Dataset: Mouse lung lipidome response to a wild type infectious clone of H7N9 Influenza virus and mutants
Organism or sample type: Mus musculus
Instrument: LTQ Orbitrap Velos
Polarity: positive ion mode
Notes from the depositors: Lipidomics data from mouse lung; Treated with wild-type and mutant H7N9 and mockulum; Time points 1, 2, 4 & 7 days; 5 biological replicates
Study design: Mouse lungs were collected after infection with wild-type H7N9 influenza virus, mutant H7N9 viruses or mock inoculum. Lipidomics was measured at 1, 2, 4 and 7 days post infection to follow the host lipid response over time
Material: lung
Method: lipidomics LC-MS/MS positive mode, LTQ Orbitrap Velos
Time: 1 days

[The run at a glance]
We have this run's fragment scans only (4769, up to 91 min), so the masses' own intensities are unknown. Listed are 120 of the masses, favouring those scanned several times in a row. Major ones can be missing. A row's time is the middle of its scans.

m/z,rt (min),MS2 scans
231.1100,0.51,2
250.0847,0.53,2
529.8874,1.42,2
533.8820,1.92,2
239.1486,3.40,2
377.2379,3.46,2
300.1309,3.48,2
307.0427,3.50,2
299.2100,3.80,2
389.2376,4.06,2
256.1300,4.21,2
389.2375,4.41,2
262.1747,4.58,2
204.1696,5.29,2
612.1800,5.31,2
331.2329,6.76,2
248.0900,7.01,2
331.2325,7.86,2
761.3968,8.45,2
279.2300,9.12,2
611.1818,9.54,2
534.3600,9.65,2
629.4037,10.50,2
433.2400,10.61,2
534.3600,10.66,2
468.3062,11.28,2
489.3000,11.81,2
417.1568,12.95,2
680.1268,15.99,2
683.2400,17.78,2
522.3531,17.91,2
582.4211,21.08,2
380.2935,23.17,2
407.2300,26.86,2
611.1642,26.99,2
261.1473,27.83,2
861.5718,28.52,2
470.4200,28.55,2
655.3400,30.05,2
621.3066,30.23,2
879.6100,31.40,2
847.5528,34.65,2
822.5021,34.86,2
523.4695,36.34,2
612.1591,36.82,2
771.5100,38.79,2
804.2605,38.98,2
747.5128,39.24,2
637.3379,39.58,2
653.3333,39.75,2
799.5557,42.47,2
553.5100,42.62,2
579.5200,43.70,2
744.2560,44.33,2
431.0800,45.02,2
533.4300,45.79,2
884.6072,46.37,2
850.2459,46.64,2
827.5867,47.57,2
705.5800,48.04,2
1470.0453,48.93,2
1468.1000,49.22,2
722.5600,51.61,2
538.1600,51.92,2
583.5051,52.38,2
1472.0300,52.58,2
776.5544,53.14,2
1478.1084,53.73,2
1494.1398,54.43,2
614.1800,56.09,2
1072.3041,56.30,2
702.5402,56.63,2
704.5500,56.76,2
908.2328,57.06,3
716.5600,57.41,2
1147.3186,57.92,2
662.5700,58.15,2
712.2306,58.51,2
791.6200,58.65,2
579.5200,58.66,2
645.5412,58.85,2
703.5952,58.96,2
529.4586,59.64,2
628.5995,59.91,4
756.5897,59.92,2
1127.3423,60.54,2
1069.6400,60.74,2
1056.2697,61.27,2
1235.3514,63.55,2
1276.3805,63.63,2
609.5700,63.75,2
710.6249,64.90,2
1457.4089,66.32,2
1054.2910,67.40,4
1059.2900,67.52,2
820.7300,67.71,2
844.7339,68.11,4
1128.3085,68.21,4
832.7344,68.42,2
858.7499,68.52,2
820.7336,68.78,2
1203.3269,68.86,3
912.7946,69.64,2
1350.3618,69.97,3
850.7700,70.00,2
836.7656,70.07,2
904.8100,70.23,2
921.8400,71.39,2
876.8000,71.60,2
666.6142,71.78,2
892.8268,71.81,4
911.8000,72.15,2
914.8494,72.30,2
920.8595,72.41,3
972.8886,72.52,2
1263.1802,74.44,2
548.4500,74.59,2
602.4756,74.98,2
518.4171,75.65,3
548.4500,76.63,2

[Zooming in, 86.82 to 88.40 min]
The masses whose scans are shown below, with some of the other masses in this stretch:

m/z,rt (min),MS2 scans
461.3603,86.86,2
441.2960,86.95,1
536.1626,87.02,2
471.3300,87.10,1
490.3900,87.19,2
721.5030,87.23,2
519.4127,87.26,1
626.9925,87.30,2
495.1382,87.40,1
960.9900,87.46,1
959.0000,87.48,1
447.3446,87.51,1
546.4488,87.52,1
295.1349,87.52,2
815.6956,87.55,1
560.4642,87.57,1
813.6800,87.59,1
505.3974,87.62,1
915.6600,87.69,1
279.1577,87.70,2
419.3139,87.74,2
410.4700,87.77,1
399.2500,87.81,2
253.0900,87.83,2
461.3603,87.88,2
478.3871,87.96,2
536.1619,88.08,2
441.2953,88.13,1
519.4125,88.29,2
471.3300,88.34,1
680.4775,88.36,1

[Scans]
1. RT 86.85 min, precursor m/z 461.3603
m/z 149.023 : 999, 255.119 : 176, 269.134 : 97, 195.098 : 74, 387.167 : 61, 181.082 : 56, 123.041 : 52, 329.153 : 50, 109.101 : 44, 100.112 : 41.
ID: Ion C29H49O4+, likely [M+H]+ of C29H48O4; structure open. Estimated probability 0.86. Class: Benzene and substituted derivatives. A better scan would help confirm this.
Possible structures for C29H48O4 [M+H]+ (probability): 1-O-decyl 2-O-undecyl benzene-1,2-dicarboxylate, CCCCCCCCCCCOC(=O)c1ccccc1C(=O)OCCCCCCCCCC: 0.13 | 2-henicosoxycarbonylbenzoic acid, CCCCCCCCCCCCCCCCCCCCCOC(=O)c1ccccc1C(=O)O: 0.08 | not listed: 0.79
Peaks: 149.023 C8H5O3+ | 109.101 C8H13+

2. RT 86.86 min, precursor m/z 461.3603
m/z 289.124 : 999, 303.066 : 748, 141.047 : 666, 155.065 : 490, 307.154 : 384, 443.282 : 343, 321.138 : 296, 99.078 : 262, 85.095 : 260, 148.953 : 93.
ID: Composition C29H49O4+; not identified further. A better scan would help confirm this. Much of the strong signal is not assigned to this ion.

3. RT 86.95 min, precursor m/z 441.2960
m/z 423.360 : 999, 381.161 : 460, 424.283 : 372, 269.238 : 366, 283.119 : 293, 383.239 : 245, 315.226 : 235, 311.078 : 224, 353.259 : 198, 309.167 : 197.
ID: Best ion formula, uncertain: C26H42NaO4+. This ion alone may not settle the call. Much of the strong signal is not assigned to this ion.

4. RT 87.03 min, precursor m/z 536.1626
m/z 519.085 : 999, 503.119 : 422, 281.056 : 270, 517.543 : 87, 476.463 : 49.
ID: Reads as siloxane background ion. A better scan would help confirm this. Estimated probability 0.93.

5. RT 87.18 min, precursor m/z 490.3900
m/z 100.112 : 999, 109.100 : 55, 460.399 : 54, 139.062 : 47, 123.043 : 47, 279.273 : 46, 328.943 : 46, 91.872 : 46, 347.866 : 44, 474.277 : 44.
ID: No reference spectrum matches. Tentative formulas, best first: C27H56NO4S+ 0.35. By mass alone: 109.100 C8H13+, 100.112 C6H14N+.

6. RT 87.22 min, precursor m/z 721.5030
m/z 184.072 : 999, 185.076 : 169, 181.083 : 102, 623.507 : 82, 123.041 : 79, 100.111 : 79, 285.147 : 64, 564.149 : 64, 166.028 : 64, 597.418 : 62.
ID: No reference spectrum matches. Formula: undetermined. By mass alone: 100.111 C6H14N+.

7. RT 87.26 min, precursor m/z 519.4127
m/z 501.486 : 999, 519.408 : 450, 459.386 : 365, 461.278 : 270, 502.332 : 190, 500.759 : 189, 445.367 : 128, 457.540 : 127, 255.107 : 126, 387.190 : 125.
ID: Best ion formula, uncertain: C31H55N2O4+. A better scan would help confirm this. Much of the strong signal is not assigned to this ion.

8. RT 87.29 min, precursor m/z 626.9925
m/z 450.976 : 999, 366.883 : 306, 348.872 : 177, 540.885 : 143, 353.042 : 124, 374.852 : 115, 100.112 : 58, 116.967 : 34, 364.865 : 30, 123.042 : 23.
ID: Reads as inorganic or metal-containing ion. Estimated probability 0.80.

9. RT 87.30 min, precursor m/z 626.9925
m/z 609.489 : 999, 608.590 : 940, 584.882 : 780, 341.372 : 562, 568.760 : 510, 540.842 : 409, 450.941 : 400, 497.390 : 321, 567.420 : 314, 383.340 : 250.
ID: Reads as inorganic or metal-containing ion. A better scan would help confirm this. Estimated probability 0.78.

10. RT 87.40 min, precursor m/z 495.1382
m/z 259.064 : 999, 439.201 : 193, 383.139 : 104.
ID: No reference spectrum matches. Tentative formulas, best first: C20H28N2NaO9S+ 0.08.

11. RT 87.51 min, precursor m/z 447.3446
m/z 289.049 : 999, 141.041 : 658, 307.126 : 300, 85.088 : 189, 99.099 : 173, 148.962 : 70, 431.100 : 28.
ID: Best ion formula, uncertain: C28H47O4+. A better scan would help confirm this. Much of the strong signal is not assigned to this ion.

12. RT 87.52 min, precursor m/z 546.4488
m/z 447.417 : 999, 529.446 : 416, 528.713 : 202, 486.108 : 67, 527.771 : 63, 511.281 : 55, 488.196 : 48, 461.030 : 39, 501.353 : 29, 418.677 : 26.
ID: Best ion formula, uncertain: C34H60NO4+. Estimated probability 0.78.
Peaks: 529.446 C34H59NO3+• | 447.417 C30H55O2+ loss of C4H5NO2

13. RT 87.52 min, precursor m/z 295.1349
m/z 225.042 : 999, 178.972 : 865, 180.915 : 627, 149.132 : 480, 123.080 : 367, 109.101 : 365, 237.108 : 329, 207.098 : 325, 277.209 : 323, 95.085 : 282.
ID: Reads as siloxane background ion. A better scan would help confirm this. Estimated probability 0.93.

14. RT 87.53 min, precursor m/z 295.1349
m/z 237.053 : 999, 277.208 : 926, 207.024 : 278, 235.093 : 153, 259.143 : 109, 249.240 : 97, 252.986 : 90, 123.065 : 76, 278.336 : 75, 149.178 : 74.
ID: Reads as siloxane background ion. A better scan would help confirm this. Estimated probability 0.93.

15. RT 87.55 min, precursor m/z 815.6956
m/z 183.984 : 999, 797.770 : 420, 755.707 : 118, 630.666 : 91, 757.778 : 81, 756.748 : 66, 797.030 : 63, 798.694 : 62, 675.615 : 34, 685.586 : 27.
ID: Composition C47H96N2O6P+; not identified further. A better scan would help confirm this. Much of the strong signal is not assigned to this ion.

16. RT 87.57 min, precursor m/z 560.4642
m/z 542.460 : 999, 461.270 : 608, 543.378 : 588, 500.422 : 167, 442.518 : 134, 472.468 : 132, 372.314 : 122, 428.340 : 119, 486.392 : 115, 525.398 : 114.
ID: Best ion formula, uncertain: C35H62NO4+.

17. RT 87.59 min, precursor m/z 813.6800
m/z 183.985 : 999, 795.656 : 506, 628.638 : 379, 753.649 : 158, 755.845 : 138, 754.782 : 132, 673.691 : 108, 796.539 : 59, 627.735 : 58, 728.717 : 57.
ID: Best ion formula, uncertain: C47H94N2O6P+. A better scan would help confirm this.

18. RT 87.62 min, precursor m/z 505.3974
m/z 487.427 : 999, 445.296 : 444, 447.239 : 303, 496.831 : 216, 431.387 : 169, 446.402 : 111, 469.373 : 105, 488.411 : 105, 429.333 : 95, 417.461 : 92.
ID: Best ion formula, uncertain: C30H53N2O4+. A better scan would help confirm this. Much of the strong signal is not assigned to this ion.

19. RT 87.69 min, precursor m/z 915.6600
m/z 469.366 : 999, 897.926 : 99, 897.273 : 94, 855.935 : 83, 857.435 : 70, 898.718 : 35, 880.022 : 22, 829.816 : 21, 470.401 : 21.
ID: Best ion formula, uncertain: C56H92NaO8+. A better scan would help confirm this. Estimated probability 0.69.

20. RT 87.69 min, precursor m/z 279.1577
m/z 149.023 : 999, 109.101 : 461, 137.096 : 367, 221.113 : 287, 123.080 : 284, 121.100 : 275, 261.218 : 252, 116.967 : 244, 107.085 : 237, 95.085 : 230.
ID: Ion C16H23O4+, likely [M+H]+ of C16H22O4; structure open. Estimated probability 0.84.
Possible structures for C16H22O4 [M+H]+ (probability): Dibutyl phthalate, CCCCOC(=O)c1ccccc1C(=O)OCCCC: 0.20 | Diisobutyl phthalate, CC(C)COC(=O)c1ccccc1C(=O)OCC(C)C: 0.08 | MEHP, CCCCC(CC)COC(=O)c1ccccc1C(=O)O: 0.04 | not listed: 0.68
Peaks: 149.023 C8H5O3+ loss of C8H18O | 137.096 C9H13O+ loss of C7H10O3 | 123.080 C8H11O+ loss of C8H12O3 | 121.100 C9H13+ loss of C7H10O4 | 109.101 C8H13+ loss of C8H10O4 | 107.085 C8H11+ loss of C8H12O4 | 95.085 C7H11+ loss of C9H12O4

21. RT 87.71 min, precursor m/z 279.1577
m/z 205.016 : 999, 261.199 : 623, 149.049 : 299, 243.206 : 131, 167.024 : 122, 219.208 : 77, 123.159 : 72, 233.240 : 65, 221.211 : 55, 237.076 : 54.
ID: Composition C16H23O4+; not identified further. A better scan would help confirm this. Much of the strong signal is not assigned to this ion.

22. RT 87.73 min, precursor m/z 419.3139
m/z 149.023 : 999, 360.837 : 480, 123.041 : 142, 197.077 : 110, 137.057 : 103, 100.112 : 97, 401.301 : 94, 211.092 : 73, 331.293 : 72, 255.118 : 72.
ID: [M+H]+ of C26H42O4; a weak lead is Diisononyl phthalate, CC(C)CCCCCCOC(=O)c1ccccc1C(=O)OCCCCCCC(C)C or something close to it. Estimated probability 0.55.
Possible structures for C26H42O4 [M+H]+ (probability): Diisononyl phthalate, CC(C)CCCCCCOC(=O)c1ccccc1C(=O)OCCCCCCC(C)C: 0.50 | not listed: 0.50
Peaks: 149.023 C8H5O3+

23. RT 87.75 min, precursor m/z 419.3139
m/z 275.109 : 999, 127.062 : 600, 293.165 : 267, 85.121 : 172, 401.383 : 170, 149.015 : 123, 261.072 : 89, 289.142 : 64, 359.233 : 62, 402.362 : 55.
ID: Best ion formula, uncertain: C26H43O4+. A better scan would help confirm this. Much of the strong signal is not assigned to this ion.

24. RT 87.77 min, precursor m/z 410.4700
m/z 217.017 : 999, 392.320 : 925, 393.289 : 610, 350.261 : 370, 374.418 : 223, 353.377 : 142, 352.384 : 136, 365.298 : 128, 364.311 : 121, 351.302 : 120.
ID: Best ion formula, uncertain: C28H60N+. Much of the strong signal is not assigned to this ion.

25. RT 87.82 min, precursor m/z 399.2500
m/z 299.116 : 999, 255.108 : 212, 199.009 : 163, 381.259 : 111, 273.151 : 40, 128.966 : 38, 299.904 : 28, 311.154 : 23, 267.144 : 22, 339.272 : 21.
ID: Composition C18H40O7P+; not identified further. A better scan would help confirm this. Much of the strong signal is not assigned to this ion.

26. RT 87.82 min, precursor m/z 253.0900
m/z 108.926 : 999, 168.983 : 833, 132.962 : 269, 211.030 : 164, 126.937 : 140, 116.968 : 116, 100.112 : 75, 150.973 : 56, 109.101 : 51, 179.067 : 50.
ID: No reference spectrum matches. Formula: undetermined. By mass alone: 109.101 C8H13+.

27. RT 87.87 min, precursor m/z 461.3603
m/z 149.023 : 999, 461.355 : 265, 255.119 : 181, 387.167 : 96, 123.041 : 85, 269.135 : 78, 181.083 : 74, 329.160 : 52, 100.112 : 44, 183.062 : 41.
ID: Ion C29H49O4+, likely [M+H]+ of C29H48O4; structure open. A better scan would help confirm this. Estimated probability 0.86.
Possible structures for C29H48O4 [M+H]+ (probability): 1-O-decyl 2-O-undecyl benzene-1,2-dicarboxylate, CCCCCCCCCCCOC(=O)c1ccccc1C(=O)OCCCCCCCCCC: 0.13 | 2-henicosoxycarbonylbenzoic acid, CCCCCCCCCCCCCCCCCCCCCOC(=O)c1ccccc1C(=O)O: 0.08 | not listed: 0.79
Peaks: 149.023 C8H5O3+

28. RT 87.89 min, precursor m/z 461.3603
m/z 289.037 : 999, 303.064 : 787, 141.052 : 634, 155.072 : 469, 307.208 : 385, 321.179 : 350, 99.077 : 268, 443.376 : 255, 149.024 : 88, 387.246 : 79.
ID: Best ion formula, uncertain: C29H49O4+. A better scan would help confirm this. Much of the strong signal is not assigned to this ion.

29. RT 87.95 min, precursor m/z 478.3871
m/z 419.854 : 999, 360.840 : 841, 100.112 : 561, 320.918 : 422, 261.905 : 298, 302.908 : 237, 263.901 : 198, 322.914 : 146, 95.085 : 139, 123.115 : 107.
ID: Best ion formula, uncertain: C29H52NO4+. This ion alone may not settle the call.

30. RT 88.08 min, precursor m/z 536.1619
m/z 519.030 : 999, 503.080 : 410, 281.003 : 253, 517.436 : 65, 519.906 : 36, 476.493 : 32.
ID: Reads as siloxane background ion. A better scan would help confirm this. Estimated probability 0.93.

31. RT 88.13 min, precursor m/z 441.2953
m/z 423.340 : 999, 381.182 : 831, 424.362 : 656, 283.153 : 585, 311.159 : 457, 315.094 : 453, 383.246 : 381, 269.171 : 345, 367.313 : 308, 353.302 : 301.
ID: Best ion formula, uncertain: C26H42NaO4+. A better scan would help confirm this. Much of the strong signal is not assigned to this ion.

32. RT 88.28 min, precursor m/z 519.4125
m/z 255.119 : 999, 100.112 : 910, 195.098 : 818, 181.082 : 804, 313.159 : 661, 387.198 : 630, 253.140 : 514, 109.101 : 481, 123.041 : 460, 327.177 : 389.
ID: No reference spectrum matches. Formula: undetermined. By mass alone: 109.101 C8H13+, 100.112 C6H14N+.

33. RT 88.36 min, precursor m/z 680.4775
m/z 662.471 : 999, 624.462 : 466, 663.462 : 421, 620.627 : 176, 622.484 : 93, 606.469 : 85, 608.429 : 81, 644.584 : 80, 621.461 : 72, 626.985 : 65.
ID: Best ion formula, uncertain: C42H67NO4P+. This ion alone may not settle the call.

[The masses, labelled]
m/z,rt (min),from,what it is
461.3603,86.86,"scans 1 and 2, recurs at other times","probably C29H48O4 [M+H]+ (perhaps background, or a peak's tail)"
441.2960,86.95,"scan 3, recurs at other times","tentatively C26H42NaO4+ (the spectrum may be mixed) (perhaps background, or a peak's tail)"
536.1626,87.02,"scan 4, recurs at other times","probably a siloxane background ion (perhaps background, or a peak's tail)"
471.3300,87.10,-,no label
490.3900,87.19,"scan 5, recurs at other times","no label (perhaps background, or a peak's tail)"
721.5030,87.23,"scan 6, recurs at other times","no label (perhaps background, or a peak's tail)"
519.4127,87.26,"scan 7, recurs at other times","tentatively C31H55N2O4+ (the spectrum may be mixed) (perhaps background, or a peak's tail)"
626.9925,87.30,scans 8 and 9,probably an inorganic or metal-containing ion
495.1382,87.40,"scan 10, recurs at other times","no label (perhaps background, or a peak's tail)"
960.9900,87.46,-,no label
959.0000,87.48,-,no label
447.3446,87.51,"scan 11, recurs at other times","tentatively C28H47O4+ (the spectrum may be mixed) (perhaps background, or a peak's tail)"
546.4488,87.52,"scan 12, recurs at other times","tentatively C34H60NO4+ (perhaps background, or a peak's tail)"
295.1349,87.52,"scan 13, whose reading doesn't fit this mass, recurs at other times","no label (perhaps background, or a peak's tail)"
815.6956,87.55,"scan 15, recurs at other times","probably C47H96N2O6P+ (the spectrum may be mixed) (perhaps background, or a peak's tail)"
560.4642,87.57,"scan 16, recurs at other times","tentatively C35H62NO4+ (perhaps background, or a peak's tail)"
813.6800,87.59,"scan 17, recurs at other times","tentatively C47H94N2O6P+ (perhaps background, or a peak's tail)"
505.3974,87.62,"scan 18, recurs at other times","tentatively C30H53N2O4+ (the spectrum may be mixed) (perhaps background, or a peak's tail)"
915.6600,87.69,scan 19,tentatively C56H92NaO8+
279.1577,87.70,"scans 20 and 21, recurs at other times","probably C16H22O4 [M+H]+ (perhaps background, or a peak's tail)"
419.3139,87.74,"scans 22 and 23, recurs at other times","tentatively Diisononyl phthalate or an isomer, C26H42O4 [M+H]+, usually a lab contaminant (perhaps background, or a peak's tail)"
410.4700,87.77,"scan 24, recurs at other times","tentatively C28H60N+ (the spectrum may be mixed) (perhaps background, or a peak's tail)"
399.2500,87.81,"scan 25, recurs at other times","probably C18H40O7P+ (the spectrum may be mixed) (perhaps background, or a peak's tail)"
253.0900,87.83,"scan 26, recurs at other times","no label (perhaps background, or a peak's tail)"
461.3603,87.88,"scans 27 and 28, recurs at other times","probably C29H48O4 [M+H]+ (perhaps background, or a peak's tail)"
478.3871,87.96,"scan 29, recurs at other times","tentatively C29H52NO4+ (perhaps background, or a peak's tail)"
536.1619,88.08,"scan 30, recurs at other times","probably a siloxane background ion (perhaps background, or a peak's tail)"
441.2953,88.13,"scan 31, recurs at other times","tentatively C26H42NaO4+ (the spectrum may be mixed) (perhaps background, or a peak's tail)"
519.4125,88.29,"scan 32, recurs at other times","no label (perhaps background, or a peak's tail)"
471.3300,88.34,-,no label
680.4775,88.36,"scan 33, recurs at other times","tentatively C42H67NO4P+ (perhaps background, or a peak's tail)"